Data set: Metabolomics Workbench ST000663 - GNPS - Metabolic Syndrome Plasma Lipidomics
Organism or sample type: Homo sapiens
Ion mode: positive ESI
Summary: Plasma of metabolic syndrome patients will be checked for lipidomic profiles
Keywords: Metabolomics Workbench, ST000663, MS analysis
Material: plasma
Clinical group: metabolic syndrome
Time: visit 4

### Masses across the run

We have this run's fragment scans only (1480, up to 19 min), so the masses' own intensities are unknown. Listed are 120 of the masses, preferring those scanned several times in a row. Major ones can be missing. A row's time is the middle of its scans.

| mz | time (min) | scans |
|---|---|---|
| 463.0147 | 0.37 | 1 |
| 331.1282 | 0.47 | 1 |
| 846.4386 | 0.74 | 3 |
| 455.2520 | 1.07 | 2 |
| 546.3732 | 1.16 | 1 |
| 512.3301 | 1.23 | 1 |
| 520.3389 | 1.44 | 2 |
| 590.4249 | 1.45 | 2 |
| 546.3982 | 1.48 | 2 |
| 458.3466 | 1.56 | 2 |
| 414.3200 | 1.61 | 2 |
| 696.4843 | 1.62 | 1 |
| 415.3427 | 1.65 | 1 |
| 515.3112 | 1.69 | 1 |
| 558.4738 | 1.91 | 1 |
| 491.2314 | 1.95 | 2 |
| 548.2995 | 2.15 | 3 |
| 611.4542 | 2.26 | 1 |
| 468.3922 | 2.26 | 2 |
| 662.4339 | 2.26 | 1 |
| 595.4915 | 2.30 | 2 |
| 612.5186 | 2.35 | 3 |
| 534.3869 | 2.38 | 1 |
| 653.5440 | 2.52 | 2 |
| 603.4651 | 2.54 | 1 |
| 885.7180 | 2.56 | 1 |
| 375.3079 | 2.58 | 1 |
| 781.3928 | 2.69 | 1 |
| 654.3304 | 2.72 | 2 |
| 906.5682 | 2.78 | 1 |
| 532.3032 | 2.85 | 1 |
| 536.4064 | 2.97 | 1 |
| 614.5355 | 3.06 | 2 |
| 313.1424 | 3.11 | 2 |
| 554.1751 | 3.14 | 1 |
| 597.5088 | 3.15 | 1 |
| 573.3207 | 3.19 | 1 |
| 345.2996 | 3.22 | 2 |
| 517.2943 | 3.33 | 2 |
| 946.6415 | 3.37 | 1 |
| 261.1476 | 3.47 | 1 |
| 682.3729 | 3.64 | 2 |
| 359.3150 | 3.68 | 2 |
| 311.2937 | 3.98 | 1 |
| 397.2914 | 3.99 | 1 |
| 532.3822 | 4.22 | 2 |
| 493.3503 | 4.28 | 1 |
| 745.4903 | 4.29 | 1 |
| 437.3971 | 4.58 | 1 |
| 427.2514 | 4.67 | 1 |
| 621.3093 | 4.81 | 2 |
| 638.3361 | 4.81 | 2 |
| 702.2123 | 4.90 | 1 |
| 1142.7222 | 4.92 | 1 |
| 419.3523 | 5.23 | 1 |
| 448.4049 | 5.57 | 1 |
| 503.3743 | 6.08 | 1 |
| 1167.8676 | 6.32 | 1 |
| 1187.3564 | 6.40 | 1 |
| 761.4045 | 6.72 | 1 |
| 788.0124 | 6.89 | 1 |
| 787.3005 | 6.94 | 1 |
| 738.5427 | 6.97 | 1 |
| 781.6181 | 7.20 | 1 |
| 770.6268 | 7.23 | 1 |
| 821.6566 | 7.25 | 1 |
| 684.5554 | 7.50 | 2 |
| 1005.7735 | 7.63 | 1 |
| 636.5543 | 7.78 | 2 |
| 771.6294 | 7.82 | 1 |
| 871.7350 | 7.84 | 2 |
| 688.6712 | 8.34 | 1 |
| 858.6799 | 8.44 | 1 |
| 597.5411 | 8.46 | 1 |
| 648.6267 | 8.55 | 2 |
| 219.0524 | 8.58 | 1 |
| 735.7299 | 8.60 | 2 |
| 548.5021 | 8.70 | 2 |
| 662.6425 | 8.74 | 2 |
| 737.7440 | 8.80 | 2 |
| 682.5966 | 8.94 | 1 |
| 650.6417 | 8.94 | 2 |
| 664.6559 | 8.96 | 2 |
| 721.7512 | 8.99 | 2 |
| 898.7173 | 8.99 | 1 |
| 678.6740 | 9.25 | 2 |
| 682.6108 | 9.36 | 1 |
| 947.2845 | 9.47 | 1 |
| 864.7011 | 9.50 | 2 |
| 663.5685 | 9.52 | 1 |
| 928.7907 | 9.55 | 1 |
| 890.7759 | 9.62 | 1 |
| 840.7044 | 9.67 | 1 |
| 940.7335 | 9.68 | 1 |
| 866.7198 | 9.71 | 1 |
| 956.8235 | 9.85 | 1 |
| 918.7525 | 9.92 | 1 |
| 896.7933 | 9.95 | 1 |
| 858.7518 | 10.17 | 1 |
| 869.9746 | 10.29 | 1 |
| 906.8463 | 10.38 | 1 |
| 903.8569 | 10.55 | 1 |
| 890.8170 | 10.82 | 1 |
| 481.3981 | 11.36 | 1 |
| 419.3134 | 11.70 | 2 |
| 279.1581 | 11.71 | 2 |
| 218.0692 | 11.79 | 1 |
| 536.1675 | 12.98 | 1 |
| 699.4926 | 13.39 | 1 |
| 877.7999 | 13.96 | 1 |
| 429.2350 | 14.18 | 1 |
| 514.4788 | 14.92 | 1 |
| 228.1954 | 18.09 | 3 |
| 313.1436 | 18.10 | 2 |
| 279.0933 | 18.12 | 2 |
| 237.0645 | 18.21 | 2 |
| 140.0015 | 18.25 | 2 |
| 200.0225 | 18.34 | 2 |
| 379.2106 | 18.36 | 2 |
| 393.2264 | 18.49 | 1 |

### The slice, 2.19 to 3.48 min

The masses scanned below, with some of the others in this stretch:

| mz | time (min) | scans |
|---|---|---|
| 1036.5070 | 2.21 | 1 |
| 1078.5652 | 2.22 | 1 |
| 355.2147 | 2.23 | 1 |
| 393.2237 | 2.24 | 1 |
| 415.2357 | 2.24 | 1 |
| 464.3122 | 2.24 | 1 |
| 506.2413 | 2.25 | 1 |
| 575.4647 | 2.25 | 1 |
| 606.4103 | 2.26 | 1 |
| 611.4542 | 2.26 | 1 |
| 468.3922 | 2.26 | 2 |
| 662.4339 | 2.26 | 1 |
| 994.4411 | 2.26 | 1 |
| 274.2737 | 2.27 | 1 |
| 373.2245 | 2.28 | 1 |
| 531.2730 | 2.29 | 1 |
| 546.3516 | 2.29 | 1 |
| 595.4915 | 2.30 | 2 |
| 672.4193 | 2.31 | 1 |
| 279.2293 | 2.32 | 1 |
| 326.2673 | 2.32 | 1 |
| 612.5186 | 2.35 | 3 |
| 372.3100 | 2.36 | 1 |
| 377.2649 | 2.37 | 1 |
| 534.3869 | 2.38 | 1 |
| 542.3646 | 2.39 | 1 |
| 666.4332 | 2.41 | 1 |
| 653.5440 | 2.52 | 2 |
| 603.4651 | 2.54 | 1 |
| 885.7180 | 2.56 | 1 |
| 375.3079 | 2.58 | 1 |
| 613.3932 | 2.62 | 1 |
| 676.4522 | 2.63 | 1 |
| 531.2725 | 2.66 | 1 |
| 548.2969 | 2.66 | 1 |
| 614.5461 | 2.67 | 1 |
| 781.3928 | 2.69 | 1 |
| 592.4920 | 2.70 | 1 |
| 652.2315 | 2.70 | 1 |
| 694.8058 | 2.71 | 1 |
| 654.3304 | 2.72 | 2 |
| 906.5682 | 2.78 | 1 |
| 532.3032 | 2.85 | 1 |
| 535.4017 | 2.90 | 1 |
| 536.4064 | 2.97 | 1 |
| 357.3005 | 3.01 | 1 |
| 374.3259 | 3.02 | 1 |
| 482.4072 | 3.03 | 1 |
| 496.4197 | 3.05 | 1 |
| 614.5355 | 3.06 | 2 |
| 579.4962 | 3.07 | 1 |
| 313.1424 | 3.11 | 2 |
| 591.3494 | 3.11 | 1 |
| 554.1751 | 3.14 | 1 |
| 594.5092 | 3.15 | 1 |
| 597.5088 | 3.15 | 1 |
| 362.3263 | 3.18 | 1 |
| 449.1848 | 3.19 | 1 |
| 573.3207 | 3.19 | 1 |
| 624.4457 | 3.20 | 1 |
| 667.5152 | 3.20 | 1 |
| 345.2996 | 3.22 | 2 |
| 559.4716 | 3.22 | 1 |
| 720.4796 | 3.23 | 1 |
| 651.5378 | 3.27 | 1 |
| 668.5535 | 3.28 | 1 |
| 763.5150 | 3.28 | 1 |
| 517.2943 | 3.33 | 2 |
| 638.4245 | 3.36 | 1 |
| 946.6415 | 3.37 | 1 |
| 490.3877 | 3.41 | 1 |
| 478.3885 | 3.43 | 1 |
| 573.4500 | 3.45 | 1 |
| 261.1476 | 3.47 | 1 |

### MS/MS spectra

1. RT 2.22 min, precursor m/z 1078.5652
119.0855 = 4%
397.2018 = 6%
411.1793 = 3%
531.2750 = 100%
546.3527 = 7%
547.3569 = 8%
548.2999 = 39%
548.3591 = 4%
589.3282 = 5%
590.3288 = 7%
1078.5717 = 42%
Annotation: Tentative composition C66H80NO12+. This ion alone may not settle the call. Some main peaks are unassigned, so the spectrum may be mixed.

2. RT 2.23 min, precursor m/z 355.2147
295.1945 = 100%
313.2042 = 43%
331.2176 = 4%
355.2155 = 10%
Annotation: Neutral losses: C2H2O to 313.2042, C2H4O2 to 295.1945. Tentative formulas, best first: C17H31N4O2S+, score 0.27.

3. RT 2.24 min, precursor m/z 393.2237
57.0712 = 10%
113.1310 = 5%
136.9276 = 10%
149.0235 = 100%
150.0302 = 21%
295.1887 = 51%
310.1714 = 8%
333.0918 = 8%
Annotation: Tentative composition C22H33O6+. A better scan would help confirm this.

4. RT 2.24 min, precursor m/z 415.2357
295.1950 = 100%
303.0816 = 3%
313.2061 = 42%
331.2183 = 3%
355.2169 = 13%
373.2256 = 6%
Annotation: Neutral losses: C2H4O2 to 355.2169. Tentative formulas, best first: C18H41O6P2+, score 0.27.

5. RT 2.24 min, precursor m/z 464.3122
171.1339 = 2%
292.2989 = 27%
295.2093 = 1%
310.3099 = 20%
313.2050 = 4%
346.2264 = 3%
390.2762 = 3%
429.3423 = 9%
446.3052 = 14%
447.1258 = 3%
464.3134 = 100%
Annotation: [M+H]+ of LPE O-18:2, C23H46NO6P.

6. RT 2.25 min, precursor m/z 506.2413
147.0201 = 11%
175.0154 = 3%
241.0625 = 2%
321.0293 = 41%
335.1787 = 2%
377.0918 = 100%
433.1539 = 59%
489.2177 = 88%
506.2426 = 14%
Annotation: Neutral losses: NH3 to 489.2177. Likely formula C23H38O7P2 ([M+NH4]+, ion C23H42NO7P2+).
Possible structures for C23H38O7P2 [M+NH4]+ (probability):
- 18% CC(C)(C)c1cc(C(C)(C)C)c(OP2OCC3(CO2)COP(=O)(O)OC3)c(C(C)(C)C)c1 (in silico)
- 82% other

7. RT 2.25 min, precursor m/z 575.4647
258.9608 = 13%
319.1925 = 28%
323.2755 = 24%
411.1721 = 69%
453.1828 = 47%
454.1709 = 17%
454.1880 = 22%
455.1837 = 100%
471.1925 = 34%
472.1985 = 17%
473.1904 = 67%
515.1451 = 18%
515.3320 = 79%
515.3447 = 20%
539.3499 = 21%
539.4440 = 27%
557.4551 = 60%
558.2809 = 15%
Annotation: Neutral losses: H2O to 557.4551, 2 H2O to 539.4440. Tentative composition C36H63O5+.

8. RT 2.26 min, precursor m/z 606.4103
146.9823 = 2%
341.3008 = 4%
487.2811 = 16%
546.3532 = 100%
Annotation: Probably PC 23:1, C31H60NO8P, as [M+H]+.

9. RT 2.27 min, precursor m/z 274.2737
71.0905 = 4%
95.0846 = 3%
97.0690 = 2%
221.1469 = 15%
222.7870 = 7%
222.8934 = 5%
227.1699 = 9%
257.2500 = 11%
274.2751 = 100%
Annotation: Tentative composition C16H36NO2+. A better scan would help confirm this.

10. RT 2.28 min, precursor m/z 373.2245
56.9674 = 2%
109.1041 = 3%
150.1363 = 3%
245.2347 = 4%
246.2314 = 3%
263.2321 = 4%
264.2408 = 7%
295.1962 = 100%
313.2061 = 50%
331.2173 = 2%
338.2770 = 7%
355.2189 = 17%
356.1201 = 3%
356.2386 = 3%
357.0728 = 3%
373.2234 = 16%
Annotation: Neutral losses: C2H4O2 to 313.2061. Tentative formulas, best first: C17H33N4O3S+, score 0.09.

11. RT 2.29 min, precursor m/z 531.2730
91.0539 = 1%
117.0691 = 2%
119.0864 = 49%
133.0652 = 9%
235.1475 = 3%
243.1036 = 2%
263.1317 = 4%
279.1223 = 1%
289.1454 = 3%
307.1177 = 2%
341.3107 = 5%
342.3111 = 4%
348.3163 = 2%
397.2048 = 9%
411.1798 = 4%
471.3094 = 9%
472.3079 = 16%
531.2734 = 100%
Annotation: Tentative composition C33H39O6+. This ion alone may not settle the call.

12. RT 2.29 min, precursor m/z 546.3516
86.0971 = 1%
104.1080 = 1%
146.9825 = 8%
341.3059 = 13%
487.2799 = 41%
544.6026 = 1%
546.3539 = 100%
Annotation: Neutral losses: C3H9N to 487.2799. Probably LPC 18:0, C26H54NO7P, as [M+Na]+.

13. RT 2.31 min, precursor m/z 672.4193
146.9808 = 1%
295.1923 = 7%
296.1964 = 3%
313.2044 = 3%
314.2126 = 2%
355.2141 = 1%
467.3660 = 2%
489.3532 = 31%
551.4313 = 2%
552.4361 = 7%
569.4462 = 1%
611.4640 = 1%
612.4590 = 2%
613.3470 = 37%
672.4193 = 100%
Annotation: Neutral losses: C3H9N to 613.3470. Tentative composition C33H64NNaO9P+.

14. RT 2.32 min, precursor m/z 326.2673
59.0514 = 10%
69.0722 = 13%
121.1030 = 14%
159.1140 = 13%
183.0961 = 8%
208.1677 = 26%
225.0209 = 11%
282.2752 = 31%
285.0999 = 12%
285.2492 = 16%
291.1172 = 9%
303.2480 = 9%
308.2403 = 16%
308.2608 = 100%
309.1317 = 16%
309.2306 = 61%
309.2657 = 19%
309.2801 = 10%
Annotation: Not annotated.

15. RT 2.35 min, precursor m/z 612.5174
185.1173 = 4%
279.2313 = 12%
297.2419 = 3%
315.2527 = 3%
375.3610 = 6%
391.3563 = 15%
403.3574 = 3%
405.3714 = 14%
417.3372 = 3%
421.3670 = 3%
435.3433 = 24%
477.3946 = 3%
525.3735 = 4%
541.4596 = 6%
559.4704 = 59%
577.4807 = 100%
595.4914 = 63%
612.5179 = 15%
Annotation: Likely formula C36H66O6 ([M+NH4]+, ion C36H70NO6+).

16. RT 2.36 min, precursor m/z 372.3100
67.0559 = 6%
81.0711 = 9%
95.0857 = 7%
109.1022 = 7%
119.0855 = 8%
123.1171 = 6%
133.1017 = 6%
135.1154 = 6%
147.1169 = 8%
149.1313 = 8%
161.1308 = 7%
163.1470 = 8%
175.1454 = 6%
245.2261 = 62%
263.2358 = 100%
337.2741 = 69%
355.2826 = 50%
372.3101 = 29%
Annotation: The ion is C21H42NO4+. Likely class: Fatty Acyls.

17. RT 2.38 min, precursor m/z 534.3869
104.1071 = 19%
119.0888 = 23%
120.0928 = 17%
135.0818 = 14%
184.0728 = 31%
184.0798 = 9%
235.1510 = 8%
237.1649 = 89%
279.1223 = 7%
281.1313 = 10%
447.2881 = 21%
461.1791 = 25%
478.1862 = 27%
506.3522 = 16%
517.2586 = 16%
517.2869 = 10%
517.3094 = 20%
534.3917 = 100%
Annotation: Tentative composition C28H57NO6P+. A better scan would help confirm this.

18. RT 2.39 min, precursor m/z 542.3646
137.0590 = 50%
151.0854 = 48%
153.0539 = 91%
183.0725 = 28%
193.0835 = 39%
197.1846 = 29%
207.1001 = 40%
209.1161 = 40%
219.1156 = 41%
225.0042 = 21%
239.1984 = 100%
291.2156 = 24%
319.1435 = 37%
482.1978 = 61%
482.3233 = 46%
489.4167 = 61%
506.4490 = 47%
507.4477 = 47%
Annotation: Not annotated.

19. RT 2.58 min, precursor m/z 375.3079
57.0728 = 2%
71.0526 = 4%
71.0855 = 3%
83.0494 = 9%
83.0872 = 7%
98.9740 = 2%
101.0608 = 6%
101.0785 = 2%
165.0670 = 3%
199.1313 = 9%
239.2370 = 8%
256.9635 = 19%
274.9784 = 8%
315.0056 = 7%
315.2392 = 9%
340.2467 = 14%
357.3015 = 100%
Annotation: By mass alone: 101.0608 C5H9O2+. Tentative formulas, best first: C21H43O5+, score 0.34.

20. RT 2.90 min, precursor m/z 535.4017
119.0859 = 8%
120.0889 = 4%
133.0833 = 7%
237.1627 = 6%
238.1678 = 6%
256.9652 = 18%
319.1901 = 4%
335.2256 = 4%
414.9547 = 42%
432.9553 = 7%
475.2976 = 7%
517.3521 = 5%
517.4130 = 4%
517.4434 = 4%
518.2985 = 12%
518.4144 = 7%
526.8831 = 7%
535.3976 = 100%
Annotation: By mass alone: 119.0859 C9H11+.

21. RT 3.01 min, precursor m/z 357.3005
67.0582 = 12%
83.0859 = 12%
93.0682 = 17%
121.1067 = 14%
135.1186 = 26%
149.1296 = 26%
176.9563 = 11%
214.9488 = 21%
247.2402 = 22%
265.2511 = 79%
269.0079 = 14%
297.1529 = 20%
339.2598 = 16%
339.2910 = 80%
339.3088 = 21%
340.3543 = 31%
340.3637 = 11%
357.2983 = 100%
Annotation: Neutral losses: H2O to 339.2910. A weak lead: MG 18:1, C21H40O4, [M+H]+.

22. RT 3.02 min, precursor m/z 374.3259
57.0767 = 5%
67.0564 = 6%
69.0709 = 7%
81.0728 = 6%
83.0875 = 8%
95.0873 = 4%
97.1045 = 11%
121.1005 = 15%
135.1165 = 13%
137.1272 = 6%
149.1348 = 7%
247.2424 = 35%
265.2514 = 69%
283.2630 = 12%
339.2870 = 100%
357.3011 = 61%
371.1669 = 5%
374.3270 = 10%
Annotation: Appears at about the same time as scan 21, and the two masses fit one molecule, C21H40O4, as [M+H]+ there and [M+NH4]+ here. The ion is then C21H44NO4+.

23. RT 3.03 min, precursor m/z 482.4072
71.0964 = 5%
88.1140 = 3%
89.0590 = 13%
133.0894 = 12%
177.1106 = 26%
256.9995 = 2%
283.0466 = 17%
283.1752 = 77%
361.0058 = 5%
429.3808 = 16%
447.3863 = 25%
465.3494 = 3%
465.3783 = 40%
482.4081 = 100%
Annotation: The ion is C25H56NO7+. Likely class: Organooxygen compounds.

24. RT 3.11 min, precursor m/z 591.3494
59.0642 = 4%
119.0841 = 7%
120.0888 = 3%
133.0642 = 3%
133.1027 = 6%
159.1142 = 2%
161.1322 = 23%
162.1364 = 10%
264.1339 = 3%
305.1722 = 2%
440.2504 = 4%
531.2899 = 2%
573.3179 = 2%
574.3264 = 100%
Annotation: Neutral losses: NH3 to 574.3264. By mass alone: 161.1322 C12H17+. Tentative formulas, best first: C32H48N4NaO5+, score 0.20.

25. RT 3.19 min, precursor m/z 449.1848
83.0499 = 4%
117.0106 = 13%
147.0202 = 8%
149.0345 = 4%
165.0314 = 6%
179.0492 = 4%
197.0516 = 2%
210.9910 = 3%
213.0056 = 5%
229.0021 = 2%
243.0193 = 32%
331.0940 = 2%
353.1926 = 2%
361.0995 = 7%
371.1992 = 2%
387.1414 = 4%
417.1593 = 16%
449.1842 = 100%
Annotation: Neutral losses: CH4O to 417.1593. Tentative composition C20H35O7P2+.

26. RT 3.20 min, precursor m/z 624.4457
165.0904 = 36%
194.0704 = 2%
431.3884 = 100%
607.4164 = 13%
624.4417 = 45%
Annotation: Likely formula C35H58O8 ([M+NH4]+, ion C35H62NO8+). Likely class: Prenol lipids.
Possible structures for C35H58O8 [M+NH4]+ (probability):
- 23% Cc1c(C)c2c(c(C)c1OC1OC(C(=O)O)C(O)C(O)C1O)CCC(C)(CCCC(C)CCCC(C)CCCC(C)C)O2 (in silico)
- 77% other

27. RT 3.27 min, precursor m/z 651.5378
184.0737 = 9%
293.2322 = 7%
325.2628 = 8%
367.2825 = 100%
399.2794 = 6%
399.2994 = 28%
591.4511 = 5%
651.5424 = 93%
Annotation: Tentative formulas, best first: C35H76N2O6P+, score 0.10.

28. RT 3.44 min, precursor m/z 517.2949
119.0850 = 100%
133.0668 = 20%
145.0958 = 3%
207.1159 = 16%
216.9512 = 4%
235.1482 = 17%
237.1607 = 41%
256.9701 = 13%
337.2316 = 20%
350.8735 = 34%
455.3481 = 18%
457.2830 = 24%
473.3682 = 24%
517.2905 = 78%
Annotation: Neutral losses: C6H12O6 to 337.2316. By mass alone: 119.0850 C9H11+.

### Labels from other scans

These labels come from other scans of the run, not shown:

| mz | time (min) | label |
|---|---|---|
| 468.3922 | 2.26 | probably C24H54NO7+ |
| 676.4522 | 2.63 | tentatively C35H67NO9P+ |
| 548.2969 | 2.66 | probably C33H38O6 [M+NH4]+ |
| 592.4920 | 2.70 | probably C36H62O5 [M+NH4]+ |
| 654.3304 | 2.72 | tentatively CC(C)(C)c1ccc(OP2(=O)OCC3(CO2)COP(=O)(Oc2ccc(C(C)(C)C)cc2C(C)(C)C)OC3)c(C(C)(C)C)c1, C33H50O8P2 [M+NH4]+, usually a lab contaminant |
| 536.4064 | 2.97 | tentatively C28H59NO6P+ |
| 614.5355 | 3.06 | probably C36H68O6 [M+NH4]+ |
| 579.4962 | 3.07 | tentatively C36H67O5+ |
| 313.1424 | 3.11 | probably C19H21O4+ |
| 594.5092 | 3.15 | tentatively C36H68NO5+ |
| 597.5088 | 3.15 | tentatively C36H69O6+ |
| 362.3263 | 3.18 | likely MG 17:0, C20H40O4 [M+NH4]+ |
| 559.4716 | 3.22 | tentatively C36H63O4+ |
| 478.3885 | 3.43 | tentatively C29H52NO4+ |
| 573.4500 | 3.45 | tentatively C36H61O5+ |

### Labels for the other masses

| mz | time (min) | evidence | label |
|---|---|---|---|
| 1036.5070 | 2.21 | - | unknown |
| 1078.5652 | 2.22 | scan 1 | tentatively C66H80NO12+ (the spectrum may be mixed) |
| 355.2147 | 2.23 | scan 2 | unknown |
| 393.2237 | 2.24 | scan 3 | tentatively C22H33O6+ |
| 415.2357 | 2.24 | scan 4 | unknown |
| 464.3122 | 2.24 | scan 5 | LPE O-18:2, C23H46NO6P [M+H]+ |
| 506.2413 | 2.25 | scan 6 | probably C23H38O7P2 [M+NH4]+ |
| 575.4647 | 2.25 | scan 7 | tentatively C36H63O5+ |
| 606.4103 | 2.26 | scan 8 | likely PC 23:1, C31H60NO8P [M+H]+ |
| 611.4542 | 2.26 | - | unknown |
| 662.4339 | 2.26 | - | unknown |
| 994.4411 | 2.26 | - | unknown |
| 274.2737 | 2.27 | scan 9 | tentatively C16H36NO2+ |
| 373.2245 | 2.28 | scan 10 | unknown |
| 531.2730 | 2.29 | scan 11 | tentatively C33H39O6+ |
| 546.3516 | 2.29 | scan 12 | likely LPC 18:0, C26H54NO7P [M+Na]+ |
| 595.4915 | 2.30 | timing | probably [M+H]+ of the molecule that gives 612.5186 (C36H66O6) |
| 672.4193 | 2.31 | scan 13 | tentatively C33H64NNaO9P+ |
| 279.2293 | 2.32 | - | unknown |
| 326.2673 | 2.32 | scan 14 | unknown |
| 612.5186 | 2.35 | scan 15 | probably C36H66O6 [M+NH4]+ |
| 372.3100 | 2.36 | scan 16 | C21H42NO4+ |
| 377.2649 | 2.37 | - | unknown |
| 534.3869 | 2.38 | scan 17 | tentatively C28H57NO6P+ |
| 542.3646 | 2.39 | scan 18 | unknown |
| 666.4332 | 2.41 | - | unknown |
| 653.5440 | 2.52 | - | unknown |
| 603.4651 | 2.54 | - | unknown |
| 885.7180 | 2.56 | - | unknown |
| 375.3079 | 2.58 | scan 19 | unknown |
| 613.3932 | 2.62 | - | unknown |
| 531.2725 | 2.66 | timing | probably [M+H]+ of the molecule that gives 548.2969 (C33H38O6) |
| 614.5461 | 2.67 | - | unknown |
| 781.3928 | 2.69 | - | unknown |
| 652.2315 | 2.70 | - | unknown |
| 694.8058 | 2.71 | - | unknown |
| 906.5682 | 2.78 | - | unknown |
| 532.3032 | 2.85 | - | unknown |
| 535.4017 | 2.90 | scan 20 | unknown |
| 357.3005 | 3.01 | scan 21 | tentatively MG 18:1, C21H40O4 [M+H]+ |
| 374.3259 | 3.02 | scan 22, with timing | probably [M+NH4]+ of the molecule that gives 357.3005 (tentatively MG 18:1) |
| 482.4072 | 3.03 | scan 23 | C25H56NO7+ |
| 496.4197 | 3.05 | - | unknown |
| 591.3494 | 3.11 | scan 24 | unknown |
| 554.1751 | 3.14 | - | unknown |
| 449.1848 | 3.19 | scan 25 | tentatively C20H35O7P2+ |
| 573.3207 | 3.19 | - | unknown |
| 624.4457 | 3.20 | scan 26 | probably C35H58O8 [M+NH4]+ |
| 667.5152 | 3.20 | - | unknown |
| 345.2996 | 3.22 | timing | probably [M+H]+ of the molecule that gives 362.3263 (likely MG 17:0) |
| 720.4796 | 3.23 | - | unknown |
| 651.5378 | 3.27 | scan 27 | unknown |
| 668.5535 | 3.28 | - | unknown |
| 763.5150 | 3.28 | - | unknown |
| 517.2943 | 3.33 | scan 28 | unknown |
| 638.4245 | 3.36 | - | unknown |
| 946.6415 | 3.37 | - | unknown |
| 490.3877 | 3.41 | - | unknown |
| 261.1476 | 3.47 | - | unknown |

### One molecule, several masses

- At 2.35 min, 2 masses probably come from one molecule, C36H66O6: 612.5186 [M+NH4]+ and 595.4915 [M+H]+.
- At 2.66 min, 2 masses probably come from one molecule, C33H38O6: 548.2969 [M+NH4]+ and 531.2725 [M+H]+.
- At 3.01 min, 2 masses probably come from one molecule, tentatively MG 18:1 (C21H40O4): 357.3005 [M+H]+ and 374.3259 [M+NH4]+.
- At 3.18 min, 2 masses probably come from one molecule, likely MG 17:0 (C20H40O4): 362.3263 [M+NH4]+ and 345.2996 [M+H]+.